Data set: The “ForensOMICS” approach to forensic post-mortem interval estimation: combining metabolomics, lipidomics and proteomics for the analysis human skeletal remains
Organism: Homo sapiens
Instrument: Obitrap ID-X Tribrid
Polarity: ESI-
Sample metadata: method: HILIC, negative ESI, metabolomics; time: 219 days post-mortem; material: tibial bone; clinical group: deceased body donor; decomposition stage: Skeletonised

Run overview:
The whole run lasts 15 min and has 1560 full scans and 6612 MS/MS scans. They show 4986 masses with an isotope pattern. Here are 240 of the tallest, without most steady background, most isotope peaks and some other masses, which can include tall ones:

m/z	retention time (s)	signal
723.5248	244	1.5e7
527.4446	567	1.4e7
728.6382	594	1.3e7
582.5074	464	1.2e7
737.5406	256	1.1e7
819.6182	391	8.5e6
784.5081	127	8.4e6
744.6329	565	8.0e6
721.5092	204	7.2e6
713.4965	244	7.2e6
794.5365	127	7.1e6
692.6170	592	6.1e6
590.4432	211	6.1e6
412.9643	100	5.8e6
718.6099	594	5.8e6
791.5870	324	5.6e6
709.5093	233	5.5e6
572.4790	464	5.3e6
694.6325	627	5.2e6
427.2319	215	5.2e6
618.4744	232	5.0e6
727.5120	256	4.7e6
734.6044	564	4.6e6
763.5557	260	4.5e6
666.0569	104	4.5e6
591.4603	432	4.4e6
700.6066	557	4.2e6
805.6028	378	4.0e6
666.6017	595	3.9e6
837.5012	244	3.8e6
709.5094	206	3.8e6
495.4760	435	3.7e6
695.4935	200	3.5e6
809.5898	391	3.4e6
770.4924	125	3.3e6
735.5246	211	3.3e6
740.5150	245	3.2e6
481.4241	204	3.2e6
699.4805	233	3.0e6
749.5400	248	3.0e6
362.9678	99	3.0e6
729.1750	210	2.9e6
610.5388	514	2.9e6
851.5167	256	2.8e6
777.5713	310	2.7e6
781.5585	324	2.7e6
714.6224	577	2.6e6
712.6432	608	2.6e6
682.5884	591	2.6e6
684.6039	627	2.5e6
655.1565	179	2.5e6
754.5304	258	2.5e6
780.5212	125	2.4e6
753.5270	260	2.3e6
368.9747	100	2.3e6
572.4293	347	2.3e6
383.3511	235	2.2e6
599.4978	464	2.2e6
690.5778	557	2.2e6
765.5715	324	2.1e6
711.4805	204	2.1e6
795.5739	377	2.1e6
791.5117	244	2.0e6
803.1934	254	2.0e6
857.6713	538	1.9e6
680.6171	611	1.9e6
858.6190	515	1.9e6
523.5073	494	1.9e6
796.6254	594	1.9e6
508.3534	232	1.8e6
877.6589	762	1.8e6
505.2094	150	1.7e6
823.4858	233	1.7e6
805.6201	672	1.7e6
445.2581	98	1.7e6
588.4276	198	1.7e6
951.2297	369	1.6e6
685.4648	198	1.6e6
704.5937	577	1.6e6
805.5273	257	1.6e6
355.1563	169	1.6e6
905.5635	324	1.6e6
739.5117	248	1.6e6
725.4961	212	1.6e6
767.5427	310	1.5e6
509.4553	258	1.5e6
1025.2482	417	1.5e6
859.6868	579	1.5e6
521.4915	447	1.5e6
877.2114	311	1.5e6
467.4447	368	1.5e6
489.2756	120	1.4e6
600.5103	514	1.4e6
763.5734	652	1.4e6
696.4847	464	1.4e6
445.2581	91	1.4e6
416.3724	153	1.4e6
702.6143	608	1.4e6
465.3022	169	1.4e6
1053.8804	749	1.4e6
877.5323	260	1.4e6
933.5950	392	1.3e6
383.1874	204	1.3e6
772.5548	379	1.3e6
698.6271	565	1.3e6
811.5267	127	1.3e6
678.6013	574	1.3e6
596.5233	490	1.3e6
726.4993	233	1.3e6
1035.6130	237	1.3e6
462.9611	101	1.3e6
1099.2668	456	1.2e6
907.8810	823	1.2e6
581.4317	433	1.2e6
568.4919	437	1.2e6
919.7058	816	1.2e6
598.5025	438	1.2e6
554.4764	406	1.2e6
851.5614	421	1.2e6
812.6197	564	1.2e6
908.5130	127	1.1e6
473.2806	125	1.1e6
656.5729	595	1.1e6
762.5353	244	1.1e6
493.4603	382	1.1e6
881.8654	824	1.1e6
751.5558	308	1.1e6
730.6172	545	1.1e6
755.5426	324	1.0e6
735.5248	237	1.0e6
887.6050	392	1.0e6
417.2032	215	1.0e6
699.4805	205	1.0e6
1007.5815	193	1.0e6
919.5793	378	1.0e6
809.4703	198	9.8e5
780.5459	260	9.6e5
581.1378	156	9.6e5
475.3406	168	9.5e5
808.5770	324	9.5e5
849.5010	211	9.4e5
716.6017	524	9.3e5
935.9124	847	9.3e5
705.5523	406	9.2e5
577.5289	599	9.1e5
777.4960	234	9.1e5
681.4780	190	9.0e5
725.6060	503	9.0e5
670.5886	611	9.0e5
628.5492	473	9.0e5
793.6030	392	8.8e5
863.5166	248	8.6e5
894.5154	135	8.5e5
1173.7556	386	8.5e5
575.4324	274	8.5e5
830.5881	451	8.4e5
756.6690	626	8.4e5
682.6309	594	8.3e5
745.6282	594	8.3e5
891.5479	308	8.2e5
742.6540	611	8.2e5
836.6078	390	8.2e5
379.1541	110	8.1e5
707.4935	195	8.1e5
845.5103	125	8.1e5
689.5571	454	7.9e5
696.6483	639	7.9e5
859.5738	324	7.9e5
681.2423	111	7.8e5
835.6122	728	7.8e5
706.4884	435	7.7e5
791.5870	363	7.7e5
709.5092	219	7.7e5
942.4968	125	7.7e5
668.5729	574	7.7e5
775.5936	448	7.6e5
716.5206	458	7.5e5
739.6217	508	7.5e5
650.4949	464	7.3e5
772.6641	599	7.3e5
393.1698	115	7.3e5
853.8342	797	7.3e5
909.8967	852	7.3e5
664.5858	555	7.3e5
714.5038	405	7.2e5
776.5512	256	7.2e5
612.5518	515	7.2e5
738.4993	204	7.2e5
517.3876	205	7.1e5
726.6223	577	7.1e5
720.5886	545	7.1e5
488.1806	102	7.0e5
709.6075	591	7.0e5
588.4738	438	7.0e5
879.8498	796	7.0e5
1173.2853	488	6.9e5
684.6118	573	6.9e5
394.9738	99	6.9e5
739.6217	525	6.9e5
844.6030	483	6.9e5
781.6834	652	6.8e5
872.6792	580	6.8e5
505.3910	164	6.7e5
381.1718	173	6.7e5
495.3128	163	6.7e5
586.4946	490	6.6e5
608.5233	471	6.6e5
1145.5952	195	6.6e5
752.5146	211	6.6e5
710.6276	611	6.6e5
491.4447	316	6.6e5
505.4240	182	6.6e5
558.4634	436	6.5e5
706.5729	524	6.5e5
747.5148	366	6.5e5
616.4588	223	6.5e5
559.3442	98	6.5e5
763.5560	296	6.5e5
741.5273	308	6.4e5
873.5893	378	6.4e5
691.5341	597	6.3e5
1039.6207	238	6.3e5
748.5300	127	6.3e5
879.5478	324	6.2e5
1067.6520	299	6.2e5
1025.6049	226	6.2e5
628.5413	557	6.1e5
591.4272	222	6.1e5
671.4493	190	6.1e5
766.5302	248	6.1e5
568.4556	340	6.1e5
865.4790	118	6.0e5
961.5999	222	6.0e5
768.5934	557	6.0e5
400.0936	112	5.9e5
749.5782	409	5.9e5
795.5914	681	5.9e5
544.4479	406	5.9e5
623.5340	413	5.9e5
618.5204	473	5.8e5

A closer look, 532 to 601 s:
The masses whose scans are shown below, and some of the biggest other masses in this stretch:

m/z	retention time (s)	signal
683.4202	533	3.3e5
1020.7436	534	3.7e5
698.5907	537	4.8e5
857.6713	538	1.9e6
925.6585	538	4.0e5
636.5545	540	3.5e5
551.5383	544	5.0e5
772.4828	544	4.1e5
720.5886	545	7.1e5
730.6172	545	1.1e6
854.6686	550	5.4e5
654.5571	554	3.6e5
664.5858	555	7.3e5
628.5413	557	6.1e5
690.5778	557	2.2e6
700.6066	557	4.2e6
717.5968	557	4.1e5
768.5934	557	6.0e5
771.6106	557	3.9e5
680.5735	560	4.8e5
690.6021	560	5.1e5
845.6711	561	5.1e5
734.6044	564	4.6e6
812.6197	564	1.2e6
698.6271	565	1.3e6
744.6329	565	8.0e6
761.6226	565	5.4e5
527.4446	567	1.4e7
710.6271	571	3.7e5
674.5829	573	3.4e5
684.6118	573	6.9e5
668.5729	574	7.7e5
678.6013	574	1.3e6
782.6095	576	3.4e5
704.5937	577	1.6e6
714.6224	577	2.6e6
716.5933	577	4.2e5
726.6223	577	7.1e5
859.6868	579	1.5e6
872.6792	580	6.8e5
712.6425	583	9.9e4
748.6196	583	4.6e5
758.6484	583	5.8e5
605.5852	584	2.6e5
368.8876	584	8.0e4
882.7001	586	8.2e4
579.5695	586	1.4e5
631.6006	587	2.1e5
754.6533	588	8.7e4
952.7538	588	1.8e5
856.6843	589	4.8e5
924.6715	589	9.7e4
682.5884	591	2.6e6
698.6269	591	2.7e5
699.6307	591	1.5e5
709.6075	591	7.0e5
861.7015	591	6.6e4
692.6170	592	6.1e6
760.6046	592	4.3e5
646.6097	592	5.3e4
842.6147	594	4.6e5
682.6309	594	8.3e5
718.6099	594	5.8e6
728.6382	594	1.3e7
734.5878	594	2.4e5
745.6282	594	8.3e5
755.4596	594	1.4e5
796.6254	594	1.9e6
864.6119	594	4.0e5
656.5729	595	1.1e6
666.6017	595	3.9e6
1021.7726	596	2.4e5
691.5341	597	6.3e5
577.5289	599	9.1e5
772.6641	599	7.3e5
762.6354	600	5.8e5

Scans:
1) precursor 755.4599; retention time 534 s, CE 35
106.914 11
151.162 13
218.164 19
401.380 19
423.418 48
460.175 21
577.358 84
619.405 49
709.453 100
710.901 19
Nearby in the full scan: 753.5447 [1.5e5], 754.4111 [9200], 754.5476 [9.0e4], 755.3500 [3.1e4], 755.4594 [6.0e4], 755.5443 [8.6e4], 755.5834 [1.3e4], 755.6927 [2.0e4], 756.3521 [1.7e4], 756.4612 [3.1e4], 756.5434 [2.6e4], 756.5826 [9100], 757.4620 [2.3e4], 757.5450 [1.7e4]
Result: Losses from the precursor: CH2O2 to 709.453. Candidate ion formulas, none certain: C46H63N2O7-, score 0.11. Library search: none. The spectrum may be mixed.

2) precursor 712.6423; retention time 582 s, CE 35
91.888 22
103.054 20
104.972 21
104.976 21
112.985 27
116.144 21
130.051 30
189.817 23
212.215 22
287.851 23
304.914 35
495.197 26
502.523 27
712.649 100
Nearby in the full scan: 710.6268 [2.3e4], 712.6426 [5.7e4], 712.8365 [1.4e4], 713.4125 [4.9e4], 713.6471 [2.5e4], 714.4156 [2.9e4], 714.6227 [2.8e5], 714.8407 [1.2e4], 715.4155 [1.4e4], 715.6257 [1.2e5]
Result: Tentative composition C43H86NO6-. A better scan would help confirm this.

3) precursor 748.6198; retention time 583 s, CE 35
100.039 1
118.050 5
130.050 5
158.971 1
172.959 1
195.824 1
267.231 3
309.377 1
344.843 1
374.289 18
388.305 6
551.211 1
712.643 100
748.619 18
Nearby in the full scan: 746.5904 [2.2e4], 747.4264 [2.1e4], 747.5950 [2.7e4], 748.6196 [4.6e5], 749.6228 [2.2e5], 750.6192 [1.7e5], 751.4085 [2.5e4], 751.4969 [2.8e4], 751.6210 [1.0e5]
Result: Elutes with scan 2, and together they fit one molecule, C43H87NO6, as [M-H]- there and [M+Cl]- here. Losses from the precursor: HCl to 712.643. A weak lead: Cer 43:0;O5, C43H87NO6, [M+Cl]-. (p = 0.64)

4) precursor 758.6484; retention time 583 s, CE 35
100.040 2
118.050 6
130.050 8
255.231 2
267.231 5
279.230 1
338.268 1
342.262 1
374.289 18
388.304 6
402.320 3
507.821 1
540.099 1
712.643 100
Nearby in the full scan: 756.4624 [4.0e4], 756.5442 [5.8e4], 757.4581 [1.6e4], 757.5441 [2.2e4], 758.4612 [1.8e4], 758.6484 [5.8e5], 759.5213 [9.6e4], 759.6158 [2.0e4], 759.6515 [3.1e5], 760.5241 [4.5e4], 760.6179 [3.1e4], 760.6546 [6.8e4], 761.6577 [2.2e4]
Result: Elutes with scan 3, and together they fit one molecule, C43H87NO6, as [M+Cl]- there and [M+HCOO]- here. That would make the ion C44H88NO8-.

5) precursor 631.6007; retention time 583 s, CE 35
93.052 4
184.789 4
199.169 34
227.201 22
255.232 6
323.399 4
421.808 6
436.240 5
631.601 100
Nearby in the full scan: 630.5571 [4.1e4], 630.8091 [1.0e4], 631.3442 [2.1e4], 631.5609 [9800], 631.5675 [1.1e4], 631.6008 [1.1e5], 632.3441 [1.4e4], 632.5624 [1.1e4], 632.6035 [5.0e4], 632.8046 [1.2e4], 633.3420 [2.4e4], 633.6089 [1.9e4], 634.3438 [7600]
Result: Candidate ion formulas, none certain: C42H79O3-, score 0.60; C37H79N2O5-, score 0.09. If right, neutral C42H80O3, [M-H]-. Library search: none.

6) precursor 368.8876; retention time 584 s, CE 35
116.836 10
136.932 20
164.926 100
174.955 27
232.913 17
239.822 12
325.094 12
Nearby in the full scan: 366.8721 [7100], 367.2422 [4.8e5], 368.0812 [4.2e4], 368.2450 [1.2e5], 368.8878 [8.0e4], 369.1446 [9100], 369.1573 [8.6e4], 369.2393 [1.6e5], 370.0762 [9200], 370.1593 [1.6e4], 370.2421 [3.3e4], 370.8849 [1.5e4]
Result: Likely inorganic or metal-containing ion. (p = 0.80) The spectrum may be mixed.

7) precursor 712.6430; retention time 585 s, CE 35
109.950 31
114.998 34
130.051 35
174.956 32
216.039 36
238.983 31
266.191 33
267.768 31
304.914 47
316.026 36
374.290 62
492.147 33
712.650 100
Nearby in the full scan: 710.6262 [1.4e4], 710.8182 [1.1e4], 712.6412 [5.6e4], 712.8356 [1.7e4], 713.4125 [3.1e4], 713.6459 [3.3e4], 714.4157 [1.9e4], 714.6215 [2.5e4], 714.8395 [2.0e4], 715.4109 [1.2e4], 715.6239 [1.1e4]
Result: Comes out with scan 3, and together they fit one molecule, C43H87NO6, as [M+Cl]- there and [M-H]- here. The ion is then C43H86NO6-.

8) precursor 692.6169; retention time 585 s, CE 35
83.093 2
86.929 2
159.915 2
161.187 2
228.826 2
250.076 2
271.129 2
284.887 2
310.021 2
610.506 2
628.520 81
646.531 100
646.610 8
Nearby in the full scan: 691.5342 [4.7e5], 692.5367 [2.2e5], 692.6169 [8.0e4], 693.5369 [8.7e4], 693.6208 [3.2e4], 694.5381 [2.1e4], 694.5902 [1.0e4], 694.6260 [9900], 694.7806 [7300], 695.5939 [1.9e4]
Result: Ion formula C43H82NO5-; adduct and structure open. Much of the strong signal is not assigned to this ion. The spectrum may be mixed.

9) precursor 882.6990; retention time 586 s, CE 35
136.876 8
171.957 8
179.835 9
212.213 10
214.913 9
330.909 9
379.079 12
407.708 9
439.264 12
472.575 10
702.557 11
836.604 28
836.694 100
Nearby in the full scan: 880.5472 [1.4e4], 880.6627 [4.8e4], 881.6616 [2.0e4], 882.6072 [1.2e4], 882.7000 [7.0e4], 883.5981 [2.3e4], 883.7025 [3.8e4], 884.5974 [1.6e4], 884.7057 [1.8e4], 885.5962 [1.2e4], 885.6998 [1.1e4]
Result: Losses from the precursor: CH2O2 to 836.694. Ion formula C51H96NO10-; adduct and structure open. A better scan would help confirm this. (p = 0.95)

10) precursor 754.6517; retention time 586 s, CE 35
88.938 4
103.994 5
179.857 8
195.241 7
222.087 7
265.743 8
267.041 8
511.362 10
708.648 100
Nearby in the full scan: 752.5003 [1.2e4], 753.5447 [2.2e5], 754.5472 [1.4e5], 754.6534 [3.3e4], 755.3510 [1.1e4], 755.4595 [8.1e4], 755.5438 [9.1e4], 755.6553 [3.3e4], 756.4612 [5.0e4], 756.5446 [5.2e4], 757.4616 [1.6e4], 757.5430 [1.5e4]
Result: Losses from the precursor: CH2O2 to 708.648. Tentative composition C45H88NO7-. (p = 0.75) The spectrum may be mixed.

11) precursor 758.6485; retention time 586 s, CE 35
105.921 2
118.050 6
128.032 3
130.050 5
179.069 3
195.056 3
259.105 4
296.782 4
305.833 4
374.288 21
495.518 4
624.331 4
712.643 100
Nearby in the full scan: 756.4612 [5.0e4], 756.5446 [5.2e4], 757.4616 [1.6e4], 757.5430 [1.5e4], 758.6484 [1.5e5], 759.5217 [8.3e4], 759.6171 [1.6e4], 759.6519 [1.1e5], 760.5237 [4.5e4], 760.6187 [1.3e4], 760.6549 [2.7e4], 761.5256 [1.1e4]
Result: Appears at about the same time as scan 3, and the two masses fit one molecule, C43H87NO6, as [M+Cl]- there and [M+HCOO]- here. The ion is then C44H88NO8-.

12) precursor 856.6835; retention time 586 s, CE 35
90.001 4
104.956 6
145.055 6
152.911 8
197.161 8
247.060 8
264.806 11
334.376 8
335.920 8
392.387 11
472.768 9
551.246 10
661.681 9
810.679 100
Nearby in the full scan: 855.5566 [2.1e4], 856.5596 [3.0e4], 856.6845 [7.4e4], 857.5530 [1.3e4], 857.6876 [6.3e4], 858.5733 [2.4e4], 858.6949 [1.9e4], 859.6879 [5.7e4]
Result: Losses from the precursor: CH2O2 to 810.679. Tentative composition C49H94NO10-. (p = 0.74)

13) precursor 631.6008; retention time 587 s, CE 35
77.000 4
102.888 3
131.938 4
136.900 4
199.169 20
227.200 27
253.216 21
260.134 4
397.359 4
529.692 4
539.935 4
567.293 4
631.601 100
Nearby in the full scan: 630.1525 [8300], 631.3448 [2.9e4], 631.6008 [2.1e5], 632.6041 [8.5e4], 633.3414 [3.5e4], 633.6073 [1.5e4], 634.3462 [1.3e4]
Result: Candidate ion formulas, none certain: C42H79O3-, score 0.68; C37H79N2O5-, score 0.15. If right, neutral C42H80O3, [M-H]-. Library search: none.

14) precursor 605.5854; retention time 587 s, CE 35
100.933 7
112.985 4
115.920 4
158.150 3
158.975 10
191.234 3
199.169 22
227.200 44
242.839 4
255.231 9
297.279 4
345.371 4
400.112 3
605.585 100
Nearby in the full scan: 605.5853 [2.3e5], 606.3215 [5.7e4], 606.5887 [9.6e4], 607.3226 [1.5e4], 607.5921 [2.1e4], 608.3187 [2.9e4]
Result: Candidate ion formulas, none certain: C40H77O3-, score 0.44. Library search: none.

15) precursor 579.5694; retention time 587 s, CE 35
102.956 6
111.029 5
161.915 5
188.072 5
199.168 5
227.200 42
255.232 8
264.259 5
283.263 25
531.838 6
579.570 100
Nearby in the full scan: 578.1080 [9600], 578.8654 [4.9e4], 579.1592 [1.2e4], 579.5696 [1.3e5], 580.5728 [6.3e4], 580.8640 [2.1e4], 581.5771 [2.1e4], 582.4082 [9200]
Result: Likely formula C38H76O3 ([M-H]-, ion C38H75O3-). (p = 0.76). Likely class: Fatty Acyls.
Structure candidates for C38H76O3 [M-H]-, most likely first:
- 0.04 20-hydroxyicosyl octadecanoate, CCCCCCCCCCCCCCCCCC(=O)OCCCCCCCCCCCCCCCCCCCCO
- 0.04 12-hydroxyoctadecyl icosanoate, CCCCCCCCCCCCCCCCCCCC(=O)OCCCCCCCCCCCC(O)CCCCCC
- 0.04 CCCCCCCCCCCC(=O)OCCCCCCCCCCCCCCCCCC(O)CCCCCCCC (in silico)
- 0.04 CCCCCCCCCCCCCC(=O)OCCCCCCCCCCCCCCCCCCCCCCCCO (in silico)
- 0.84 something else

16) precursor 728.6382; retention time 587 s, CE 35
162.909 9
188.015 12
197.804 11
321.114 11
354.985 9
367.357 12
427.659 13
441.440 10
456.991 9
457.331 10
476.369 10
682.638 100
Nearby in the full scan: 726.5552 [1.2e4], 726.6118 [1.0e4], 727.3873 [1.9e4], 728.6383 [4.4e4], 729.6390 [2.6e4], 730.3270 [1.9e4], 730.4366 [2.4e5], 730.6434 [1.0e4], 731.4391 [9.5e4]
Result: Likely the lipid Cer 42:0;O4 (C42H85NO5, [M+HCOO]-). (p = 0.74)

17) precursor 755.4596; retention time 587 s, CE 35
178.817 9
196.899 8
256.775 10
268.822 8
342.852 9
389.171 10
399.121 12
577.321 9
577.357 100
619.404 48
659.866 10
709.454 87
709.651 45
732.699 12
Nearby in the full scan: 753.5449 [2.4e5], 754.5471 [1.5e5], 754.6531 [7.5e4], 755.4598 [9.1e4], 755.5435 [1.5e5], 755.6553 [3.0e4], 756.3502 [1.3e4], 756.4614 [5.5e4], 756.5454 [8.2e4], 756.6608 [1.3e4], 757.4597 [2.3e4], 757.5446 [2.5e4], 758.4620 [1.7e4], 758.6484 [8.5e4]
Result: Losses from the precursor: CH2O2 to 709.454. Candidate ion formulas, none certain: C40H67O13-, score 0.37. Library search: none. The spectrum may be mixed.

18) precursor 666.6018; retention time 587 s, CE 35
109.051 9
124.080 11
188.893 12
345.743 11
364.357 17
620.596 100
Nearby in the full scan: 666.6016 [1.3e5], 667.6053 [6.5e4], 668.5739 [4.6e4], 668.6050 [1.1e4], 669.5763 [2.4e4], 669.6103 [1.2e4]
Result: Losses from the precursor: CH2O2 to 620.596. Tentative composition C41H80NO5-. (p = 0.85)

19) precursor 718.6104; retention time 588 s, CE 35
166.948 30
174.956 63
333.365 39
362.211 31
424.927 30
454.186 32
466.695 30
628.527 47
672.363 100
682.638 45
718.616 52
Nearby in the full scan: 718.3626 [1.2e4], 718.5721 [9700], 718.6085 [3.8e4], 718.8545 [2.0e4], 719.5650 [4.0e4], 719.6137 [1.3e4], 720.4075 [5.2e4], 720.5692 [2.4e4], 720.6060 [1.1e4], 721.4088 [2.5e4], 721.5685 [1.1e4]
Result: Comes out with scan 16, and together they fit one molecule, C42H85NO5, as [M+HCOO]- there and [M+Cl]- here. The ion is then C42H85ClNO5-.

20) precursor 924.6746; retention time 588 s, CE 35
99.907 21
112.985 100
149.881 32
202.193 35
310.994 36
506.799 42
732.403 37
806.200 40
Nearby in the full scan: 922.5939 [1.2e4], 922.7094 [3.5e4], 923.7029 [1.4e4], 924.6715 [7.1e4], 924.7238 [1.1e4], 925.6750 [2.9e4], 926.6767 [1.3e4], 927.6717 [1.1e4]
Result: Tentative composition C50H95NNaO12-. This ion alone may not settle the call.

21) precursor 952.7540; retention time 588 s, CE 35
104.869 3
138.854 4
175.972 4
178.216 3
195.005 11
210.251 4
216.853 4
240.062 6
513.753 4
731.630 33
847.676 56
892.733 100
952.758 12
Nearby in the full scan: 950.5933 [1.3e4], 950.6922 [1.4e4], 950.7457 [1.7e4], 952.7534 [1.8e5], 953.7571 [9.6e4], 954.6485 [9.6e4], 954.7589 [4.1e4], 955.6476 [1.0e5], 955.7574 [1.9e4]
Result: Losses from the precursor: C2H4O2 to 892.733. Tentative composition C63H99O6-. The selected precursor is its M+1 isotope peak. (p = 0.63)

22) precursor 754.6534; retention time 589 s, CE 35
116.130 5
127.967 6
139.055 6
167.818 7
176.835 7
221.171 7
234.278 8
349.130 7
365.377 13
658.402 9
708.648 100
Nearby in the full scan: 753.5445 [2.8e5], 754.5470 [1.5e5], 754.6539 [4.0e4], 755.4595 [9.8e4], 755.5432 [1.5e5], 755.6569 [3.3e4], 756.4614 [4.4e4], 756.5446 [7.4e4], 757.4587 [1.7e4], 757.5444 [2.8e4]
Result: Losses from the precursor: CH2O2 to 708.648. Tentative composition C45H88NO7-. (p = 0.75) The spectrum may be mixed.

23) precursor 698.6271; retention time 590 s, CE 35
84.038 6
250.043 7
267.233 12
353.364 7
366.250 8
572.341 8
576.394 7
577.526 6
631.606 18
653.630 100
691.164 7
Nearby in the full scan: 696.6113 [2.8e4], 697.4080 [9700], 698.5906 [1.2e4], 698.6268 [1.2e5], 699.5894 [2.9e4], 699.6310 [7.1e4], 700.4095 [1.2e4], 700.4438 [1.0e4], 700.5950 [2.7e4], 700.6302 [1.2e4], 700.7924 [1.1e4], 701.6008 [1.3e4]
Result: Likely formula C41H83NO4 ([M+HCOO]-, ion C42H84NO6-). (p = 0.86) Likely class: Sphingolipids. A better scan would help confirm this.

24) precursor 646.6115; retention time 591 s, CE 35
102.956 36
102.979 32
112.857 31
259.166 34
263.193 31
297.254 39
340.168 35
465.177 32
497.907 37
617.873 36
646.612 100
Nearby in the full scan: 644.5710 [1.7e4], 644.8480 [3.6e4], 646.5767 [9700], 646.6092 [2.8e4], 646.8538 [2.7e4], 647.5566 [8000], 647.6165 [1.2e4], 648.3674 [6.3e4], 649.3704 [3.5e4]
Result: Comes out with scan 8, and the two masses fit one molecule, C42H81NO3, as [M+HCOO]- there and [M-H]- here. So this ion is probably C42H80NO3-.

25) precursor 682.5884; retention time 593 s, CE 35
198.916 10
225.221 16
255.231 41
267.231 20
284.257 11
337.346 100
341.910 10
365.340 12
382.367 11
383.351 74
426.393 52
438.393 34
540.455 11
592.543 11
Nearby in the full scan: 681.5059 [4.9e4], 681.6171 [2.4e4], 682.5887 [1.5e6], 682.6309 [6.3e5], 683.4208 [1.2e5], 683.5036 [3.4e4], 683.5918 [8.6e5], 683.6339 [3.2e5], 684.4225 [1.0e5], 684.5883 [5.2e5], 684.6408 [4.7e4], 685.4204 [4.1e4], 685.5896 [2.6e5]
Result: Elutes with scan 8, and the two masses fit one molecule, C42H81NO3, as [M+HCOO]- there and [M+Cl]- here. The ion is then C42H81ClNO3-.

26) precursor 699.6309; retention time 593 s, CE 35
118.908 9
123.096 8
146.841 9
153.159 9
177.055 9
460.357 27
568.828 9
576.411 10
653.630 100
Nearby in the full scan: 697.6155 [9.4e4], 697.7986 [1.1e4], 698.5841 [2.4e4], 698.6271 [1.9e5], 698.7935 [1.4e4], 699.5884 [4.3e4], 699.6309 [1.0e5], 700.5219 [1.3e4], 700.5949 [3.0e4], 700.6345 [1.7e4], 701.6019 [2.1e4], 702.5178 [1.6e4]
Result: Likely the lipid Cer 41:0;O3 (C41H83NO4, [M+HCOO]-). The selected precursor is its M+1 isotope peak. (p = 0.70)

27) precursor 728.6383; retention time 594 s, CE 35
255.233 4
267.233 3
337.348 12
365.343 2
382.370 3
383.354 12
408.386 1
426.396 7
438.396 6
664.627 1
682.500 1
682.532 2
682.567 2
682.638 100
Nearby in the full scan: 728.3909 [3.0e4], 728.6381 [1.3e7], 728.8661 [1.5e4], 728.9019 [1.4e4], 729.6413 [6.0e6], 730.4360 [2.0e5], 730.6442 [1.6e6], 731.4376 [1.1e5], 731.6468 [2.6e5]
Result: Likely formula C42H85NO5 ([M+HCOO]-, ion C43H86NO7-). (p = 0.98)

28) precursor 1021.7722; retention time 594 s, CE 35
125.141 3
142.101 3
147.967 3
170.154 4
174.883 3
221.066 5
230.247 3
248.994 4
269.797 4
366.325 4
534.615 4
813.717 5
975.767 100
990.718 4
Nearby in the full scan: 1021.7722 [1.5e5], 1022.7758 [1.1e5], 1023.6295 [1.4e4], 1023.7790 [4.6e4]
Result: Losses from the precursor: CH2O2 to 975.767. Tentative composition C56H109O15-. (p = 0.71)

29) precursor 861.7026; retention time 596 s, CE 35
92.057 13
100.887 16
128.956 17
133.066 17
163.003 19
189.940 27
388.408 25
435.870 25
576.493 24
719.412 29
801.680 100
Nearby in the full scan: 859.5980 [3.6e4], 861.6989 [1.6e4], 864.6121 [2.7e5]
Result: Losses from the precursor: C2H4O2 to 801.680. A weak lead: PE-Cer 44:0;O2, C46H95N2O6P, [M+CH3COO]-. (p = 0.55)

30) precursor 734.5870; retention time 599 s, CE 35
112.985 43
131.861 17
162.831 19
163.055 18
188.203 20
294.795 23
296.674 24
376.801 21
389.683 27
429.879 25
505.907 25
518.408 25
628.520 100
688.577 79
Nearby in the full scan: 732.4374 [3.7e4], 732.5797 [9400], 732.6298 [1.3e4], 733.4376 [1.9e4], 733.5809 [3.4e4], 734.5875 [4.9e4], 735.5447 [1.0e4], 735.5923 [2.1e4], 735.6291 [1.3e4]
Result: Elutes with scan 18, and together they fit one molecule, C40H79NO3, as [M+HCOO]- there and [M+HCOO+HCOONa]- here. The ion is then C42H81NNaO7-.

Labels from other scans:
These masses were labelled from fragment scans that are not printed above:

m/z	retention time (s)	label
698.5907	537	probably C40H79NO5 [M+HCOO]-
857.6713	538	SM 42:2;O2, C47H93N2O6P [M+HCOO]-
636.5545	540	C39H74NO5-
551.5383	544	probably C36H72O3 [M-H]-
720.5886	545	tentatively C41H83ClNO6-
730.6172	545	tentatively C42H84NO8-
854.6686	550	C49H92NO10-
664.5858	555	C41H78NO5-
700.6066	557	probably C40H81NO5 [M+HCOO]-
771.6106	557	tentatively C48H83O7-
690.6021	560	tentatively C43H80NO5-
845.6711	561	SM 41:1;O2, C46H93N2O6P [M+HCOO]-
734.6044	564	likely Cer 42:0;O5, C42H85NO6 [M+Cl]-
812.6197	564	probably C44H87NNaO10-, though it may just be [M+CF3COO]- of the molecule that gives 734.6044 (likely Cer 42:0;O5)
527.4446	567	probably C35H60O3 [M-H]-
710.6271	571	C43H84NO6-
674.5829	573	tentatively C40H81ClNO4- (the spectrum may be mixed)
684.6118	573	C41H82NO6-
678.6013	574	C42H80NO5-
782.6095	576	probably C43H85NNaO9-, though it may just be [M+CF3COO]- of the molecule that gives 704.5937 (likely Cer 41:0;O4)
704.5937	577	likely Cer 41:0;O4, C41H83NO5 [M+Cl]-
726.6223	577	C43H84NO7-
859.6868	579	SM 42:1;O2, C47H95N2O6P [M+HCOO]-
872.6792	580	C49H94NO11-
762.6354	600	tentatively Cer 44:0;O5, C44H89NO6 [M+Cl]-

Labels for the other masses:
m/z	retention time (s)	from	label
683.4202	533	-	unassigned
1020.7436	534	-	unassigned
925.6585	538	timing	probably [M+HCOO+HCOONa]- of the molecule that gives 857.6713 (SM 42:2;O2)
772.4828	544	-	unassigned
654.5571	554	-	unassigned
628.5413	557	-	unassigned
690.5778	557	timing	probably [M+Cl]- of the molecule that gives 700.6066 (C40H81NO5)
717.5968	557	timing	probably [M+NO3]- of the molecule that gives 700.6066 (C40H81NO5)
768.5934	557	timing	probably [M+HCOO+HCOONa]- of the molecule that gives 700.6066 (C40H81NO5)
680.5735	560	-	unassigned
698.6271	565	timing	probably [M-H]- of the molecule that gives 734.6044 (likely Cer 42:0;O5)
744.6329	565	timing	probably [M+HCOO]- of the molecule that gives 734.6044 (likely Cer 42:0;O5)
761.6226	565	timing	probably [M+NO3]- of the molecule that gives 734.6044 (likely Cer 42:0;O5)
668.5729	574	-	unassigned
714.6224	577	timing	probably [M+HCOO]- of the molecule that gives 704.5937 (likely Cer 41:0;O4)
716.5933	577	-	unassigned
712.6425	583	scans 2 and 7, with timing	probably [M-H]- of the molecule that gives 748.6196 (tentatively Cer 43:0;O5)
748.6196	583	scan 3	tentatively Cer 43:0;O5, C43H87NO6 [M+Cl]-
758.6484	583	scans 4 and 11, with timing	probably [M+HCOO]- of the molecule that gives 748.6196 (tentatively Cer 43:0;O5)
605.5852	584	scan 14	unassigned
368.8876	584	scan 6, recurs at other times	probably an inorganic or metal-containing ion (perhaps background, or a peak's tail)
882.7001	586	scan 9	probably C51H96NO10-
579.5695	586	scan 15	probably C38H76O3 [M-H]-
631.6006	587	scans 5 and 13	unassigned
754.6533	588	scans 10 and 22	tentatively C45H88NO7- (the spectrum may be mixed)
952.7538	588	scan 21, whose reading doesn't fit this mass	unassigned
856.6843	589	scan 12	tentatively C49H94NO10-
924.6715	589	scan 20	tentatively C50H95NNaO12-
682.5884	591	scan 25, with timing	probably [M+Cl]- of the molecule that gives 692.6170 (C42H81NO3)
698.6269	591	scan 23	probably C41H83NO4 [M+HCOO]-
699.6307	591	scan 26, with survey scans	probably an isotope peak of 698.6269
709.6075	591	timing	probably [M+NO3]- of the molecule that gives 692.6170 (C42H81NO3)
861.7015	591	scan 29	tentatively PE-Cer 44:0;O2, C46H95N2O6P [M+CH3COO]-
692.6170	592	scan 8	probably C43H82NO5- (the spectrum may be mixed), which with 646.6097, 682.5884, 709.6075 and 760.6046 fits [M+HCOO]- of C42H81NO3
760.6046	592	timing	probably [M+HCOO+HCOONa]- of the molecule that gives 692.6170 (C42H81NO3)
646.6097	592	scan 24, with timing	probably [M-H]- of the molecule that gives 692.6170 (C42H81NO3)
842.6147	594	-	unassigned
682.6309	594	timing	probably [M-H]- of the molecule that gives 728.6382 (likely Cer 42:0;O4)
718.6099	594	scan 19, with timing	probably [M+Cl]- of the molecule that gives 728.6382 (likely Cer 42:0;O4)
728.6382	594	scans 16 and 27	likely Cer 42:0;O4, C42H85NO5 [M+HCOO]-
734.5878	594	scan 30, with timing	probably [M+HCOO+HCOONa]- of the molecule that gives 666.6017 (tentatively C40H79NO3)
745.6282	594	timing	probably [M+NO3]- of the molecule that gives 728.6382 (likely Cer 42:0;O4)
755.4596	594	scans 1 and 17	unassigned
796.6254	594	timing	probably [M+HCOO+HCOONa]- of the molecule that gives 728.6382 (likely Cer 42:0;O4)
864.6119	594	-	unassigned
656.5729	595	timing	probably [M+Cl]- of the molecule that gives 666.6017 (tentatively C40H79NO3)
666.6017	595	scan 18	tentatively C41H80NO5-, which with 656.5729 and 734.5878 fits [M+HCOO]- of C40H79NO3
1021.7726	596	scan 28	tentatively C56H109O15-
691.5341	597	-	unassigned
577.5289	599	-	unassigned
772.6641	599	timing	probably [M+HCOO]- of the molecule that gives 762.6354 (tentatively Cer 44:0;O5)

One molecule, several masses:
- At 538 s, 2 masses probably come from one molecule, SM 42:2;O2 (C47H93N2O6P): 857.6713 [M+HCOO]- and 925.6585 [M+HCOO+HCOONa]-.
- At 557 s, 4 masses probably come from one molecule, C40H81NO5: 700.6066 [M+HCOO]-, 690.5778 [M+Cl]-, 717.5968 [M+NO3]- and 768.5934 [M+HCOO+HCOONa]-.
- At 564 s, 4 masses probably come from one molecule, likely Cer 42:0;O5 (C42H85NO6): 734.6044 [M+Cl]-, 698.6271 [M-H]-, 744.6329 [M+HCOO]- and 761.6226 [M+NO3]-.
- At 577 s, 2 masses probably come from one molecule, likely Cer 41:0;O4 (C41H83NO5): 704.5937 [M+Cl]- and 714.6224 [M+HCOO]-.
- At 583 s, 3 masses probably come from one molecule, tentatively Cer 43:0;O5 (C43H87NO6): 748.6196 [M+Cl]-, 712.6425 [M-H]- and 758.6484 [M+HCOO]-.
- At 592 s, 5 masses probably come from one molecule, C42H81NO3: 692.6170 [M+HCOO]-, 646.6097 [M-H]-, 682.5884 [M+Cl]-, 709.6075 [M+NO3]- and 760.6046 [M+HCOO+HCOONa]-.
- At 594 s, 5 masses probably come from one molecule, likely Cer 42:0;O4 (C42H85NO5): 728.6382 [M+HCOO]-, 682.6309 [M-H]-, 718.6099 [M+Cl]-, 745.6282 [M+NO3]- and 796.6254 [M+HCOO+HCOONa]-.
- At 595 s, 3 masses probably come from one molecule, C40H79NO3: 666.6017 [M+HCOO]-, 656.5729 [M+Cl]- and 734.5878 [M+HCOO+HCOONa]-.
- At 600 s, 2 masses probably come from one molecule, tentatively Cer 44:0;O5 (C44H89NO6): 762.6354 [M+Cl]- and 772.6641 [M+HCOO]-.